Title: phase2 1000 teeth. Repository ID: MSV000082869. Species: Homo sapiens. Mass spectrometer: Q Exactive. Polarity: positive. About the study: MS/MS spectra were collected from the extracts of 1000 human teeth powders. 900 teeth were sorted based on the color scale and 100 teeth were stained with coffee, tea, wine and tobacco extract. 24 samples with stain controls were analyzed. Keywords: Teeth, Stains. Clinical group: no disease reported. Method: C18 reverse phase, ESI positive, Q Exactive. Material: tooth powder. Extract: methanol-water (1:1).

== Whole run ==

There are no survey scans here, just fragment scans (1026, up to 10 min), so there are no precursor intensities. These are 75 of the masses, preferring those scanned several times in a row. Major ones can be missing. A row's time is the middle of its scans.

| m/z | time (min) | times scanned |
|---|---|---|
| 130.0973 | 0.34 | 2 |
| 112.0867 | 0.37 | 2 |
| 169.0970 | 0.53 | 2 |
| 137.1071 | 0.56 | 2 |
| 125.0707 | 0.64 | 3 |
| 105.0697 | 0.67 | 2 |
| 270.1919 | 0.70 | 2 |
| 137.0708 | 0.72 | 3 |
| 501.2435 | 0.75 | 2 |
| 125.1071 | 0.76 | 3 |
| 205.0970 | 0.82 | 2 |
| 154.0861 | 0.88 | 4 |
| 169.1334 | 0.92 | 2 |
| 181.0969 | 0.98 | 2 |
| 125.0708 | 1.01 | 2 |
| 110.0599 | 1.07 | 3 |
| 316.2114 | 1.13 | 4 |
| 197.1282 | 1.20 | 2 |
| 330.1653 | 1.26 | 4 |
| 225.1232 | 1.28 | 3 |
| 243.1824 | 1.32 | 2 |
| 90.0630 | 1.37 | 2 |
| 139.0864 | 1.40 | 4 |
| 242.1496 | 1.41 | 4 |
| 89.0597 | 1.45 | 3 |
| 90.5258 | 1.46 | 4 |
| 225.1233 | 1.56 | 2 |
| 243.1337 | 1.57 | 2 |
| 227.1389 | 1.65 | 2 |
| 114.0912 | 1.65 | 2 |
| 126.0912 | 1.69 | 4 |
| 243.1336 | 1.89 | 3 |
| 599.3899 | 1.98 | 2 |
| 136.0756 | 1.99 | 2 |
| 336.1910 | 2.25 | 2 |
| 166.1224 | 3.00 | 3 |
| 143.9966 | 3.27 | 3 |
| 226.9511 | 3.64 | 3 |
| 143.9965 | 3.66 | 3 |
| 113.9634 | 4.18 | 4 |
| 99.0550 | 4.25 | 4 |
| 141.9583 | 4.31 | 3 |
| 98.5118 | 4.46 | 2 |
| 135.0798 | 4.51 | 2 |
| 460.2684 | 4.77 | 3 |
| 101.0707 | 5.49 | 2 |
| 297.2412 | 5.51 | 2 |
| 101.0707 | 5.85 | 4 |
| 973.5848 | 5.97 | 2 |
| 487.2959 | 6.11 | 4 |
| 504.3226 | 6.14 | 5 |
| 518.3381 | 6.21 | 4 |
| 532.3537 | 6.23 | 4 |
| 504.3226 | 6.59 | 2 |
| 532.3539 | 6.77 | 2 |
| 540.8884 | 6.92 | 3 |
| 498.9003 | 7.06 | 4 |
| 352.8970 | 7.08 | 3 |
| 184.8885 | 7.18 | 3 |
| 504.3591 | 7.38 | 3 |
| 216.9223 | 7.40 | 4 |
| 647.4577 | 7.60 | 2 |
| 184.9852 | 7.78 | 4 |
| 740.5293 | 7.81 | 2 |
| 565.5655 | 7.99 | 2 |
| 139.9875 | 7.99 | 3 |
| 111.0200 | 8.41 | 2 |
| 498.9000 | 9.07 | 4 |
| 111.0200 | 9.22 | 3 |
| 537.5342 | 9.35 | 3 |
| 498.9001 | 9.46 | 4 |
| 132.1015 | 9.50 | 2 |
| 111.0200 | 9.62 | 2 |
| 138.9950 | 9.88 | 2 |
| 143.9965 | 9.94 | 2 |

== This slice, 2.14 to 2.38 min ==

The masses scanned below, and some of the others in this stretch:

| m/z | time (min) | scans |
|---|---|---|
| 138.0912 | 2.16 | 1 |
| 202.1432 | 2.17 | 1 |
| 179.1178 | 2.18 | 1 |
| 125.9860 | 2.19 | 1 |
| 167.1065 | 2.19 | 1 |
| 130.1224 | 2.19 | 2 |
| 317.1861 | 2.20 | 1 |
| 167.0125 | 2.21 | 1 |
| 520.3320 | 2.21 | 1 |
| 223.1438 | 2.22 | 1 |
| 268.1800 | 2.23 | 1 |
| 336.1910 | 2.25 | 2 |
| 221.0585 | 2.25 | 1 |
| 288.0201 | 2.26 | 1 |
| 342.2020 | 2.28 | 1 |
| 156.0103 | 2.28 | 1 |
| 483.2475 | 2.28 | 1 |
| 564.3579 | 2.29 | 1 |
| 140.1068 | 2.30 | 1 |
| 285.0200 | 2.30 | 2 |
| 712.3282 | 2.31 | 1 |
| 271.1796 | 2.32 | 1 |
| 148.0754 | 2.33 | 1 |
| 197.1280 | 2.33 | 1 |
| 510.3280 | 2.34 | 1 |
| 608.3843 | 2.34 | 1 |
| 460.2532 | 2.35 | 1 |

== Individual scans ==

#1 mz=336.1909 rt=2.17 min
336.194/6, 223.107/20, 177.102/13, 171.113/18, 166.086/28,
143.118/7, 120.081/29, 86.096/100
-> [M+H]+ of C17H25N3O4; a weak lead is Ile-Gly-Phe, CCC(C)C(N)C(=O)NCC(=O)NC(Cc1ccccc1)C(=O)O or something close to it. Estimated probability 0.60. Likely class: Polypeptides.

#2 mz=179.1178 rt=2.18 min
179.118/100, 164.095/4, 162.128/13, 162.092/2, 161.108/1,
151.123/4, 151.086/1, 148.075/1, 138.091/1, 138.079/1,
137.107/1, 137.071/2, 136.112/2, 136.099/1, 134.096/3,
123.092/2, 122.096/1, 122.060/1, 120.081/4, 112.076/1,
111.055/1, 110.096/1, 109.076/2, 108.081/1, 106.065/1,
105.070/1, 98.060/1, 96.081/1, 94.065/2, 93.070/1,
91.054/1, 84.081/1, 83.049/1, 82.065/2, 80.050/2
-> Neutral losses: NH3 to 162.092, CO to 151.123, C3H6 to 137.071, CH3NO to 134.096. Ion formula C10H15N2O+; adduct and structure open. Estimated probability 0.93.

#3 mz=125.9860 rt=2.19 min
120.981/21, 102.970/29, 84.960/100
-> Probably not a sample metabolite as such: calcium adduct ion, CaC3H4NO2+. Estimated probability 0.65.

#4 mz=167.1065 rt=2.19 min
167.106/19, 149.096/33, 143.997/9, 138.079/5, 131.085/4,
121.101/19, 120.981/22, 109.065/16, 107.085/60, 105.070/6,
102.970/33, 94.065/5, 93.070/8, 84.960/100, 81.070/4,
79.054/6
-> Neutral losses: H2O to 149.096, CH2O2 to 121.101, C2H4O2 to 107.085. Ion formula C10H15O2+; adduct and structure open. Possibly formed in the source.

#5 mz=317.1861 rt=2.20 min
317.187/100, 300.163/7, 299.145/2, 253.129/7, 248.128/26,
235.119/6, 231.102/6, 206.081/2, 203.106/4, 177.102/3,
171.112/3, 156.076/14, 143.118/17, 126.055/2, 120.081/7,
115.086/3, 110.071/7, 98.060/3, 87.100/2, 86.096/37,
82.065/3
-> Small ions: 143.118 C7H15N2O+, 120.081 C8H10N+, 115.086 C5H11N2O+, 98.060 C5H8NO+, 86.096 C5H12N+. Formula candidates: C18H25N2O3+ 0.61. The first would be C18H24N2O3 as [M+H]+.

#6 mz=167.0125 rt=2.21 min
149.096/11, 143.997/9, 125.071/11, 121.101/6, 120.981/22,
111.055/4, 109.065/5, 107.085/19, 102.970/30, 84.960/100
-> Likely inorganic or metal-containing ion. Estimated probability 0.80.

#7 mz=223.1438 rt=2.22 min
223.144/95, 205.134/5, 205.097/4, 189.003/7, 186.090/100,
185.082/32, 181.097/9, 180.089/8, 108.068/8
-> Ion formula probably C12H19N2O2+.

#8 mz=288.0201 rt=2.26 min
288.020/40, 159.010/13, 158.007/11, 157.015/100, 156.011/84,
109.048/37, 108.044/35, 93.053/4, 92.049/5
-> [M+H]+ of C10H10ClN3O3S, probably Cc1onc(NS(=O)(=O)c2ccc(N)cc2)c1Cl. Estimated probability 0.73.
Ranked candidates for C10H10ClN3O3S [M+H]+:
Cc1onc(NS(=O)(=O)c2ccc(N)cc2)c1Cl (73%)
other (27%)

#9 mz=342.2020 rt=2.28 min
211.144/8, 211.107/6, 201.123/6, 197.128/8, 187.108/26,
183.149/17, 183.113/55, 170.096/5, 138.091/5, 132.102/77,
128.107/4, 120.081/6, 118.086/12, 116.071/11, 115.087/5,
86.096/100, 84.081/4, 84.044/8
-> Likely formula C16H27N3O5 ([M+H]+, ion C16H28N3O5+). Estimated probability 0.73.

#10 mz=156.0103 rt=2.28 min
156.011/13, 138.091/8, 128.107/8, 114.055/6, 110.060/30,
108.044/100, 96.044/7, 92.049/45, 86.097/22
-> [M+H-H2O]+ of C6H7NO3S, probably Sulfanilic acid, Nc1ccc(S(=O)(=O)O)cc1. This scan alone may not settle the call. Estimated probability 0.89.
Ranked candidates for C6H7NO3S [M+H-H2O]+:
Sulfanilic acid, Nc1ccc(S(=O)(=O)O)cc1 (89%)
other (11%)

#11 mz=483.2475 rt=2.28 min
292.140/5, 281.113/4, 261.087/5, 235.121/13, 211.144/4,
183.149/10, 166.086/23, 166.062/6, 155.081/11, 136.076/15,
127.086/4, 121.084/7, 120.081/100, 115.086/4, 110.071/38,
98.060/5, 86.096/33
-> Small ions: 155.081 C7H11N2O2+, 136.076 C8H10NO+, 120.081 C8H10N+, 110.071 C5H8N3+, 86.096 C5H12N+.

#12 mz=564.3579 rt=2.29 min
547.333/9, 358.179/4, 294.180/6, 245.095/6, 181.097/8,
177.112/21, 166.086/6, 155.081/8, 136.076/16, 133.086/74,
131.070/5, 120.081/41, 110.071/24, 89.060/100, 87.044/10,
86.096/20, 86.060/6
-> Ion formula probably C24H54NO13+. Another ion of the same compound would help confirm this. Estimated probability 0.85.

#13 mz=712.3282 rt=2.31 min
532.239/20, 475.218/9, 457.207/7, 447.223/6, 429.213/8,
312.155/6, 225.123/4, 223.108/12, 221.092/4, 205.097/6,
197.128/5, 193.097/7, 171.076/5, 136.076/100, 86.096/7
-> Likely formula C34H45N7O10 ([M+H]+, ion C34H46N7O10+). Estimated probability 0.88.
Ranked candidates for C34H45N7O10 [M+H]+:
CC(C)CC(NC(=O)C1CCC(=O)N1)C(=O)NC(CO)C(=O)NC(Cc1ccc(O)cc1)C(=O)NCC(=O)NC(Cc1ccc(O)cc1)C(N)=O (in silico) (11%)
CCC(C)C(NC(=O)C1CCC(=O)N1)C(=O)NC(CO)C(=O)NC(Cc1ccc(O)cc1)C(=O)NCC(=O)NC(Cc1ccc(O)cc1)C(N)=O (in silico) (3%)
other (86%)

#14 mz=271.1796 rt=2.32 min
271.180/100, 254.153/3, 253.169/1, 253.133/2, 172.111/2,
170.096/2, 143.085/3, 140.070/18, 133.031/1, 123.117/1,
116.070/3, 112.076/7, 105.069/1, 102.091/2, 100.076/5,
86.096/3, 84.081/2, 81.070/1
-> Neutral losses: NH3 to 254.153. Ion formula probably C17H23N2O+. Another ion of the same compound would help confirm this. Estimated probability 0.52.

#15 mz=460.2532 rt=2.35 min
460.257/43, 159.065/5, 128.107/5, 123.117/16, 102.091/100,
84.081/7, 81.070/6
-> Ion formula probably C22H38NO9+. This scan alone may not settle the call. Estimated probability 0.78.

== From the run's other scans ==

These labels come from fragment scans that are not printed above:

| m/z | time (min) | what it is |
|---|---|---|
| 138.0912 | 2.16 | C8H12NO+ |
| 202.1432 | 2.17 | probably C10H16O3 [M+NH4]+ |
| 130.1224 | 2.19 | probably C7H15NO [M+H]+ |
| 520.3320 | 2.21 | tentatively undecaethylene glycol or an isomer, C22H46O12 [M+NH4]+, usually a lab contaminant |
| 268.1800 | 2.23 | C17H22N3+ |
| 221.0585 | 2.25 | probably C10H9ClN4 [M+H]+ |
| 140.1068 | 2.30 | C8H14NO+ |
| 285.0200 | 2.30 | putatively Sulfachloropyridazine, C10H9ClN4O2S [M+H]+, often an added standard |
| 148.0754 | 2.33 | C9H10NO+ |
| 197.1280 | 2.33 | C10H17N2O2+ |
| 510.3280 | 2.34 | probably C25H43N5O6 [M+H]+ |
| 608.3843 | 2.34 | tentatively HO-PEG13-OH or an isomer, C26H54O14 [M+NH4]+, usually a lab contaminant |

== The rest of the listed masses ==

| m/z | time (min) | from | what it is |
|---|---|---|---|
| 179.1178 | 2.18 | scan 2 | C10H15N2O+ |
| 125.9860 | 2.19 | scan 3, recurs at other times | probably a calcium adduct ion (perhaps background, or a peak's tail) |
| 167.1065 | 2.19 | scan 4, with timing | probably [M+H-H2O]+ of the molecule that gives 202.1432 (C10H16O3) |
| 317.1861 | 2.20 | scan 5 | unassigned |
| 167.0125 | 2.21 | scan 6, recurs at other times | probably an inorganic or metal-containing ion (perhaps background, or a peak's tail) |
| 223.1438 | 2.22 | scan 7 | tentatively C12H19N2O2+ |
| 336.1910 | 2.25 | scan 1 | tentatively Ile-Gly-Phe or an isomer, C17H25N3O4 [M+H]+ |
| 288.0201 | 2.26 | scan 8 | likely Cc1onc(NS(=O)(=O)c2ccc(N)cc2)c1Cl, C10H10ClN3O3S [M+H]+, often an added standard |
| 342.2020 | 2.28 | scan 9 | probably C16H27N3O5 [M+H]+ |
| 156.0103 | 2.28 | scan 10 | likely Sulfanilic acid, C6H7NO3S [M+H-H2O]+, usually a lab contaminant |
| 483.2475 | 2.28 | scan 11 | unassigned |
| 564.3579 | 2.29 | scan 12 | tentatively C24H54NO13+ |
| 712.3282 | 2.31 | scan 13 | probably C34H45N7O10 [M+H]+ |
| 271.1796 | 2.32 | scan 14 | tentatively C17H23N2O+ |
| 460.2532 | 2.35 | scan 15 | tentatively C22H38NO9+ |

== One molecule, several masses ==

- At 2.17 min, 2 masses probably come from one molecule, C10H16O3: 202.1432 [M+NH4]+ and 167.1065 [M+H-H2O]+.